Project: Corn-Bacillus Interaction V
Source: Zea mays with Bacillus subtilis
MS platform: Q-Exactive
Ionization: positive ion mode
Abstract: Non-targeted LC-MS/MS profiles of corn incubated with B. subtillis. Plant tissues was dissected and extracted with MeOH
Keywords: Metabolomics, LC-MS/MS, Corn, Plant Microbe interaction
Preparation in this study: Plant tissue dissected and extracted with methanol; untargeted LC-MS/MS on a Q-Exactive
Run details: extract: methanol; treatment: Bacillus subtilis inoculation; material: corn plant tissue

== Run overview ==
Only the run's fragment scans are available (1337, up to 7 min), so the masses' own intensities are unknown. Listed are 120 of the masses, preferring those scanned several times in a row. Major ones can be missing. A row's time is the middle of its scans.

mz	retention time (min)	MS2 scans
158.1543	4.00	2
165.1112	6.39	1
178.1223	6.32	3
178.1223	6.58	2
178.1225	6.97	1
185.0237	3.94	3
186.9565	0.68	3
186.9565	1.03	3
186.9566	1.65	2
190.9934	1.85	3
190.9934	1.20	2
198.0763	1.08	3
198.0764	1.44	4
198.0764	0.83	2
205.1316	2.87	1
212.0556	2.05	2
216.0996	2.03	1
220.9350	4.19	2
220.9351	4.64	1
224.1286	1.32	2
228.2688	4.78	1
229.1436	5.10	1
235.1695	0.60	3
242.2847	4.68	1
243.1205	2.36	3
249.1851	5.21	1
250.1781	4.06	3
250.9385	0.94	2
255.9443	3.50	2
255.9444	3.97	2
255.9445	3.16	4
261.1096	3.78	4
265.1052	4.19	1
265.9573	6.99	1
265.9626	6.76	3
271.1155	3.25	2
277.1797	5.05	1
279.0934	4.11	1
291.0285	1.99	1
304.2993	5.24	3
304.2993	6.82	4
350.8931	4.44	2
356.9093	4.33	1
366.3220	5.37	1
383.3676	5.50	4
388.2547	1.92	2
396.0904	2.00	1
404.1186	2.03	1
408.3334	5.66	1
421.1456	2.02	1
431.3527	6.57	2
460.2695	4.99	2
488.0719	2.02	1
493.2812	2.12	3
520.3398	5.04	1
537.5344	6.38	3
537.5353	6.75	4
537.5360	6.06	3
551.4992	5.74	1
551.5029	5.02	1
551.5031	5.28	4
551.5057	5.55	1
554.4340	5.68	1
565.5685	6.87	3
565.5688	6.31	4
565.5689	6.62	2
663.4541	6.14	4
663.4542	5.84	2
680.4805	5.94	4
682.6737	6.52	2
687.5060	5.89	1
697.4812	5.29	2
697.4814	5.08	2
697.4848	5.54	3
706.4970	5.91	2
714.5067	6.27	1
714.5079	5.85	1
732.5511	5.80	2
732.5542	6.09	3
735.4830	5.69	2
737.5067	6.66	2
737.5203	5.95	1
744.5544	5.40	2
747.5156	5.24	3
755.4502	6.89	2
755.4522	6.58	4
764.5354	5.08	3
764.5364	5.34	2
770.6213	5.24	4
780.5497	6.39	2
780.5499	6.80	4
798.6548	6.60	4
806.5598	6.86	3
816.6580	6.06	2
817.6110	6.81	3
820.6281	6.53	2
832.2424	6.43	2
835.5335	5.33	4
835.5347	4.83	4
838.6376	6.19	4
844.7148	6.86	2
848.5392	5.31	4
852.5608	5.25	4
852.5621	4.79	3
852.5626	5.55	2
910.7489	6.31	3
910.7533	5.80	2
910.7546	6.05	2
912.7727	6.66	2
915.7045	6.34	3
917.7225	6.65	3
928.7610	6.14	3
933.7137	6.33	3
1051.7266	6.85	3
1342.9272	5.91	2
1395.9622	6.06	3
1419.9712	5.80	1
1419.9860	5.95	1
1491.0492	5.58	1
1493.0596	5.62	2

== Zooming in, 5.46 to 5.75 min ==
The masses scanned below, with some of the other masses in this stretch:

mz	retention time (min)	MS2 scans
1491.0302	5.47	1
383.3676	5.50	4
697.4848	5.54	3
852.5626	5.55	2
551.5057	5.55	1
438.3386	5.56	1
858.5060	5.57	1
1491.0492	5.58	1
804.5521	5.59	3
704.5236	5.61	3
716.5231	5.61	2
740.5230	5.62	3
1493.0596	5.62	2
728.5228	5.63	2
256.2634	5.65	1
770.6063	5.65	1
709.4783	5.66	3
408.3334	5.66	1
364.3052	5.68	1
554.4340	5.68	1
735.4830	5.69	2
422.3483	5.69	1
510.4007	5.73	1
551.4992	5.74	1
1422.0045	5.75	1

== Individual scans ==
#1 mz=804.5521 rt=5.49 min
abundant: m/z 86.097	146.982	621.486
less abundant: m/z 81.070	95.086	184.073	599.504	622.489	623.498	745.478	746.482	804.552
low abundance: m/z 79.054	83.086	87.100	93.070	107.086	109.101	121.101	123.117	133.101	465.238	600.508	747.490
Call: Ion formula C44H80NNaO8P+; adduct and structure open.
Fragment ions:
m/z 81.070 C6H9+
m/z 86.097 C5H12N+
m/z 95.086 C7H11+
m/z 109.101 C8H13+
m/z 146.982 C2H5NaO4P+
m/z 745.478 C41H71NaO8P+ (loss of C3H9N)
m/z 746.482 C41H72NaO8P+•
m/z 747.490 C41H73NaO8P+ (loss of C3H7N)
m/z 804.552 C44H80NNaO8P+ precursor

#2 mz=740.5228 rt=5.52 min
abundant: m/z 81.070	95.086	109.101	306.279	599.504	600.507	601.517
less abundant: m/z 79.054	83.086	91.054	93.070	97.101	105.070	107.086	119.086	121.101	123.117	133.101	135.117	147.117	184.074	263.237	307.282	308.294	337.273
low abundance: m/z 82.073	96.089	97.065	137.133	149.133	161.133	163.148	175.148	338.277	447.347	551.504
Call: Ion formula C41H75NO8P+; adduct and structure open.
Fragment ions:
m/z 79.054 C6H7+
m/z 81.070 C6H9+
m/z 83.086 C6H11+
m/z 91.054 C7H7+
m/z 93.070 C7H9+
m/z 95.086 C7H11+
m/z 97.101 C7H13+
m/z 105.070 C8H9+
m/z 107.086 C8H11+
m/z 109.101 C8H13+
m/z 119.086 C9H11+
m/z 121.101 C9H13+
m/z 123.117 C9H15+
m/z 133.101 C10H13+
m/z 135.117 C10H15+
m/z 137.133 C10H17+
m/z 147.117 C11H15+
m/z 149.133 C11H17+
m/z 161.133 C12H17+
m/z 163.148 C12H19+
m/z 175.148 C13H19+
m/z 184.074 C5H15NO4P+
m/z 263.237 C18H31O+
m/z 306.279 C20H36NO+
m/z 308.294 C20H38NO+
m/z 337.273 C21H37O3+
m/z 447.347 C28H47O4+
m/z 599.504 C39H67O4+ (loss of C2H8NO4P)
m/z 601.517 C39H69O4+ (loss of C2H6NO4P)

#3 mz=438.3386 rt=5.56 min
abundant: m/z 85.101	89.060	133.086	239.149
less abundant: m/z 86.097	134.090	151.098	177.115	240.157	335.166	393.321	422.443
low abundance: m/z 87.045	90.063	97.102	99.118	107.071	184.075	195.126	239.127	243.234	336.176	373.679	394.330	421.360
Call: Low-mass fragments fit 89.060 C4H9O2+, 86.097 C5H12N+, 85.101 C6H13+. Possible markers: 89.060 (polyethylene glycol unit).

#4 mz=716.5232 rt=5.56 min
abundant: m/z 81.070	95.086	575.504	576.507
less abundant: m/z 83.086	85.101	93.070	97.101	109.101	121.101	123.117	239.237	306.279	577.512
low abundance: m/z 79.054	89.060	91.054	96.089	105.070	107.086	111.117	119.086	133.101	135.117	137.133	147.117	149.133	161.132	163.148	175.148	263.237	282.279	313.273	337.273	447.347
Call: [M+H]+ of PE 34:2, C39H74NO8P (rule-based lipid annotation).
Fragment ions:
m/z 79.054 C6H7+
m/z 81.070 C6H9+
m/z 83.086 C6H11+
m/z 85.101 C6H13+
m/z 93.070 C7H9+
m/z 95.086 C7H11+
m/z 97.101 C7H13+
m/z 107.086 C8H11+
m/z 109.101 C8H13+
m/z 121.101 C9H13+
m/z 123.117 C9H15+
m/z 133.101 C10H13+
m/z 239.237 C16H31O+
m/z 263.237 C18H31O+
m/z 306.279 C20H36NO+
m/z 575.504 C37H67O4+ (loss of C2H8NO4P)

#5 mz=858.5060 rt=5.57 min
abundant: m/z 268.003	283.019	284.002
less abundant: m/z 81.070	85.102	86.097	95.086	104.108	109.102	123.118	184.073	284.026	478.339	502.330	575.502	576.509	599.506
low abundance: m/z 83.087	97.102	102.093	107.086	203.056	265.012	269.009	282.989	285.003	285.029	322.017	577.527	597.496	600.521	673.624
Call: Low-mass fragments fit 109.102 C8H13+, 95.086 C7H11+, 86.097 C5H12N+, 85.102 C6H13+, 81.070 C6H9+.

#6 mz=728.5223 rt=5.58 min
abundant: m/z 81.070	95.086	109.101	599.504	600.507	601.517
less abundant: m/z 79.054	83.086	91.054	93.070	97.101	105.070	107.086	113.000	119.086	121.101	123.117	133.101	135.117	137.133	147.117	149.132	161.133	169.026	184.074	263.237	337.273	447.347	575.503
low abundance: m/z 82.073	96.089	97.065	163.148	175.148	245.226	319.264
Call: [M+NH4]+ of C40H71O8P; probably CCCCCC=CCC=CCCCCCCCC(=O)OCC(COP(=O)(O)OC)OC(=O)CCCCCCCC=CCC=CCCCCC or a near isomer.
Fragment ions:
m/z 79.054 C6H7+
m/z 81.070 C6H9+
m/z 83.086 C6H11+
m/z 91.054 C7H7+
m/z 93.070 C7H9+
m/z 95.086 C7H11+
m/z 97.101 C7H13+
m/z 105.070 C8H9+
m/z 107.086 C8H11+
m/z 109.101 C8H13+
m/z 113.000 CH6O4P+
m/z 119.086 C9H11+
m/z 121.101 C9H13+
m/z 123.117 C9H15+
m/z 133.101 C10H13+
m/z 135.117 C10H15+
m/z 137.133 C10H17+
m/z 147.117 C11H15+
m/z 149.132 C11H17+
m/z 161.133 C12H17+
m/z 163.148 C12H19+
m/z 169.026 C4H10O5P+
m/z 175.148 C13H19+
m/z 184.074 C5H15NO4P+
m/z 263.237 C18H31O+
m/z 337.273 C21H37O3+
m/z 447.347 C28H47O4+
m/z 575.503 C37H67O4+ (loss of C3H8NO4P)
m/z 599.504 C39H67O4+
m/z 601.517 C39H69O4+ (loss of CH6NO4P)

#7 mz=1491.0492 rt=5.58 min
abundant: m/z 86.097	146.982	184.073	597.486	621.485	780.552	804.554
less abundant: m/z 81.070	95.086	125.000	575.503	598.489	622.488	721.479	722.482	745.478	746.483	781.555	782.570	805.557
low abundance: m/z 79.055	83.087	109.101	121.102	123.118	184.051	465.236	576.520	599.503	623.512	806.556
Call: Low-mass fragments fit 95.086 C7H11+, 86.097 C5H12N+, 81.070 C6H9+.

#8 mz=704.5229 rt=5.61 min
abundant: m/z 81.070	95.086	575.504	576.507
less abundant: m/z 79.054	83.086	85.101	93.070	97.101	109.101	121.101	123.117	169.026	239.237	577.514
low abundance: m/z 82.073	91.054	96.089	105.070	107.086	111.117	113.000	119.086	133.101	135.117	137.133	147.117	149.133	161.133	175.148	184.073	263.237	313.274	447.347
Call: C38H75NO8P+; most likely C38H71O8P as [M+NH4]+. No structure assigned.
Fragment ions:
m/z 79.054 C6H7+
m/z 81.070 C6H9+
m/z 83.086 C6H11+
m/z 85.101 C6H13+
m/z 93.070 C7H9+
m/z 95.086 C7H11+
m/z 97.101 C7H13+
m/z 107.086 C8H11+
m/z 109.101 C8H13+
m/z 113.000 CH6O4P+
m/z 121.101 C9H13+
m/z 123.117 C9H15+
m/z 133.101 C10H13+
m/z 135.117 C10H15+
m/z 137.133 C10H17+
m/z 169.026 C4H10O5P+
m/z 239.237 C16H31O+
m/z 263.237 C18H31O+
m/z 575.504 C37H67O4+

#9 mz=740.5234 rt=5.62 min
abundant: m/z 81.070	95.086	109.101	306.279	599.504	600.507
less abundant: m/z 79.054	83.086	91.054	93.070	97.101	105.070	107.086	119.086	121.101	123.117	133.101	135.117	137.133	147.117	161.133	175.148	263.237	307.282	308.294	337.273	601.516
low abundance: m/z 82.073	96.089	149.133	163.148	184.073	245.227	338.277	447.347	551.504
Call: Level 3: PE 36:4 | C41H74NO8P | [M+H]+. Sum composition; the individual chains are not resolved.
Fragment ions:
m/z 79.054 C6H7+
m/z 81.070 C6H9+
m/z 83.086 C6H11+
m/z 91.054 C7H7+
m/z 93.070 C7H9+
m/z 95.086 C7H11+
m/z 97.101 C7H13+
m/z 105.070 C8H9+
m/z 107.086 C8H11+
m/z 109.101 C8H13+
m/z 119.086 C9H11+
m/z 121.101 C9H13+
m/z 123.117 C9H15+
m/z 133.101 C10H13+
m/z 135.117 C10H15+
m/z 137.133 C10H17+
m/z 147.117 C11H15+
m/z 149.133 C11H17+
m/z 161.133 C12H17+
m/z 163.148 C12H19+
m/z 175.148 C13H19+
m/z 263.237 C18H31O+
m/z 306.279 C20H36NO+
m/z 308.294 C20H38NO+
m/z 337.273 C21H37O3+
m/z 447.347 C28H47O4+
m/z 599.504 C39H67O4+ (loss of C2H8NO4P)

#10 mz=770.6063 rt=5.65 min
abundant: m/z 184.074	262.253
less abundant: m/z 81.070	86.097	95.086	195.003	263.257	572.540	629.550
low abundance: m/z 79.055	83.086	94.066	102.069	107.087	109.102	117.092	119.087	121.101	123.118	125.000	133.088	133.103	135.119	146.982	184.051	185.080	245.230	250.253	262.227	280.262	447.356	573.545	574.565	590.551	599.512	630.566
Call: Low-mass fragments fit 95.086 C7H11+, 86.097 C5H12N+, 81.070 C6H9+.

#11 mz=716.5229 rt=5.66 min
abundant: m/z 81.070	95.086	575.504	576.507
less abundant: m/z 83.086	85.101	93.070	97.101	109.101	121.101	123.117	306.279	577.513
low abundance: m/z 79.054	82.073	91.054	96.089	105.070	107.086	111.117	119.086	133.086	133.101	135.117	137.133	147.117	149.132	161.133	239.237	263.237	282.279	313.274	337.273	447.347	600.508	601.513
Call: Lipid: PE 34:2 (C39H74NO8P, [M+H]+). Sum composition; the individual chains are not resolved.
Fragment ions:
m/z 79.054 C6H7+
m/z 81.070 C6H9+
m/z 83.086 C6H11+
m/z 85.101 C6H13+
m/z 93.070 C7H9+
m/z 95.086 C7H11+
m/z 97.101 C7H13+
m/z 107.086 C8H11+
m/z 109.101 C8H13+
m/z 121.101 C9H13+
m/z 123.117 C9H15+
m/z 137.133 C10H17+
m/z 239.237 C16H31O+
m/z 263.237 C18H31O+
m/z 306.279 C20H36NO+
m/z 447.347 C28H47O4+
m/z 575.504 C37H67O4+ (loss of C2H8NO4P)

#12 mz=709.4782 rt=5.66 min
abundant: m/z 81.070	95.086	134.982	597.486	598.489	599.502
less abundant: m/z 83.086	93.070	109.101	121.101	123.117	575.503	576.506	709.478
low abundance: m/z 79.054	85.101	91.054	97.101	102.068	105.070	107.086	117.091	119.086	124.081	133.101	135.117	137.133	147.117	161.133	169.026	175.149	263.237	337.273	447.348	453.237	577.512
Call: C38H71NaO8P+; most likely C38H71O8P as [M+Na]+. No structure assigned.
Candidates for C38H71O8P [M+Na]+, with the chance of each:
CCCCCC=CCC=CCCCCCCCC(=O)OC(COC(=O)CCCCCCCCCCCCCCC)COP(=O)(O)OC, p=21%
CCCC=CCC=CCCCCCCCC(=O)OC(COC(=O)CCCCCCCCCCCCCCCCC)COP(=O)(O)OC, p=4%
CCCCCC=CCC=CCCCCCCCCCC(=O)OC(COC(=O)CCCCCCCCCCCCC)COP(=O)(O)OC, p=3%
CCCCCCC=CCC=CCCCCCCCC(=O)OC(COC(=O)CCCCCCCCCCCCCC)COP(=O)(O)OC, p=3%
not listed, p=69%
Fragment ions:
m/z 79.054 C6H7+
m/z 81.070 C6H9+
m/z 83.086 C6H11+
m/z 85.101 C6H13+
m/z 93.070 C7H9+
m/z 95.086 C7H11+
m/z 97.101 C7H13+
m/z 107.086 C8H11+
m/z 109.101 C8H13+
m/z 121.101 C9H13+
m/z 123.117 C9H15+
m/z 134.982 CH5NaO4P+
m/z 453.237 C22H39NaO6P+
m/z 599.502 C37H68NaO4+ (loss of CH3O4P)
m/z 709.478 C38H71NaO8P+ precursor

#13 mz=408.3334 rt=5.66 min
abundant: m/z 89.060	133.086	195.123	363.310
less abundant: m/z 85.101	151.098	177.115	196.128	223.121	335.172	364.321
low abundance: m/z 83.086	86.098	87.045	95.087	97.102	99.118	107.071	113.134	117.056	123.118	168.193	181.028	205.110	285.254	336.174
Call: [M+NH4]+ of C21H42O6; a weak lead is 2-[2-[2-(2-dodecoxyethoxy)ethoxy]ethoxy]ethyl formate, CCCCCCCCCCCCOCCOCCOCCOCCOC=O or something close to it.
Fragment ions:
m/z 85.101 C6H13+
m/z 107.071 C4H11O3+
m/z 195.123 C8H19O5+
m/z 363.310 C20H43O5+ (loss of CH3NO)

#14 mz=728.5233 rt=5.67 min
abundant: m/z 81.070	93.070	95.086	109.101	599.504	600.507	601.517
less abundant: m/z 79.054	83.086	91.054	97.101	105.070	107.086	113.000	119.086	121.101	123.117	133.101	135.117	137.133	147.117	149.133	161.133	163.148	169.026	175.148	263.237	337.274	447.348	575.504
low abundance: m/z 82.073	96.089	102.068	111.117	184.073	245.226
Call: Tentative composition C40H75NO8P+.
Fragment ions:
m/z 79.054 C6H7+
m/z 81.070 C6H9+
m/z 83.086 C6H11+
m/z 91.054 C7H7+
m/z 93.070 C7H9+
m/z 95.086 C7H11+
m/z 97.101 C7H13+
m/z 105.070 C8H9+
m/z 107.086 C8H11+
m/z 109.101 C8H13+
m/z 113.000 CH6O4P+
m/z 119.086 C9H11+
m/z 121.101 C9H13+
m/z 123.117 C9H15+
m/z 133.101 C10H13+
m/z 135.117 C10H15+
m/z 137.133 C10H17+
m/z 147.117 C11H15+
m/z 149.133 C11H17+
m/z 161.133 C12H17+
m/z 163.148 C12H19+
m/z 169.026 C4H10O5P+
m/z 175.148 C13H19+
m/z 245.226 C18H29+
m/z 263.237 C18H31O+
m/z 337.274 C21H37O3+
m/z 447.348 C28H47O4+
m/z 575.504 C37H67O4+ (loss of C3H8NO4P)
m/z 599.504 C39H67O4+
m/z 601.517 C39H69O4+ (loss of CH6NO4P)

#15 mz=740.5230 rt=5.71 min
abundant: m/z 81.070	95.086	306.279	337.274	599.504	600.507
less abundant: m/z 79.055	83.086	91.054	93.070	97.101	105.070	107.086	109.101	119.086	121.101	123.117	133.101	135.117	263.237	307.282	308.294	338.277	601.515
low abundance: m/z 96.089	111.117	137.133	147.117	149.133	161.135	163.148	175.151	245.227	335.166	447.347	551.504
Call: Level 3: PE 36:4 | C41H74NO8P | [M+H]+.
Fragment ions:
m/z 79.055 C6H7+
m/z 81.070 C6H9+
m/z 83.086 C6H11+
m/z 91.054 C7H7+
m/z 93.070 C7H9+
m/z 95.086 C7H11+
m/z 97.101 C7H13+
m/z 105.070 C8H9+
m/z 107.086 C8H11+
m/z 109.101 C8H13+
m/z 119.086 C9H11+
m/z 121.101 C9H13+
m/z 123.117 C9H15+
m/z 133.101 C10H13+
m/z 135.117 C10H15+
m/z 137.133 C10H17+
m/z 147.117 C11H15+
m/z 149.133 C11H17+
m/z 263.237 C18H31O+
m/z 306.279 C20H36NO+
m/z 308.294 C20H38NO+
m/z 337.274 C21H37O3+
m/z 447.347 C28H47O4+
m/z 551.504 C35H67O4+ (loss of C6H8NO4P)
m/z 599.504 C39H67O4+ (loss of C2H8NO4P)

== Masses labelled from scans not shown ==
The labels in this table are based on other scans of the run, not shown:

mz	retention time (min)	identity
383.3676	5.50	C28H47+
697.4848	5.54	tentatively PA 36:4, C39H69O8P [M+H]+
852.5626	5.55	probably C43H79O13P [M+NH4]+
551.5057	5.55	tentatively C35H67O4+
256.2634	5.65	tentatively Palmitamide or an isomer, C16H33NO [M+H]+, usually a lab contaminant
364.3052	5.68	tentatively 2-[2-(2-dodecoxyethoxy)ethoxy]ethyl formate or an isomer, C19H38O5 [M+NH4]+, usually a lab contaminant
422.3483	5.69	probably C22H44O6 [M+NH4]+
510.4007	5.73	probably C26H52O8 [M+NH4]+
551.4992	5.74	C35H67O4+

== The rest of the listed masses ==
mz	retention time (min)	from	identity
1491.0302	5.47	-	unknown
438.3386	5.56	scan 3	unknown
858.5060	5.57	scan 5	unknown
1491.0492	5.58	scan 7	unknown
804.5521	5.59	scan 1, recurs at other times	C44H80NNaO8P+ (perhaps background, or a peak's tail)
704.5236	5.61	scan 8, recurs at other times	probably C38H71O8P [M+NH4]+ (perhaps background, or a peak's tail)
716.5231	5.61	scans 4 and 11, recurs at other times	PE 34:2, C39H74NO8P [M+H]+ (perhaps background, or a peak's tail)
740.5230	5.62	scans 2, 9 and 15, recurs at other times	PE 36:4, C41H74NO8P [M+H]+ (perhaps background, or a peak's tail)
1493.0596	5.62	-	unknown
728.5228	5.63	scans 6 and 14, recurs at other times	likely CCCCCC=CCC=CCCCCCCCC(=O)OCC(COP(=O)(O)OC)OC(=O)CCCCCCCC=CCC=CCCCCC or an isomer, C40H71O8P [M+NH4]+ (perhaps background, or a peak's tail)
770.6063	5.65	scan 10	unknown
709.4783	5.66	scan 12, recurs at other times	probably C38H71O8P [M+Na]+ (perhaps background, or a peak's tail)
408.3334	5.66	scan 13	tentatively 2-[2-[2-(2-dodecoxyethoxy)ethoxy]ethoxy]ethyl formate or an isomer, C21H42O6 [M+NH4]+, usually a lab contaminant
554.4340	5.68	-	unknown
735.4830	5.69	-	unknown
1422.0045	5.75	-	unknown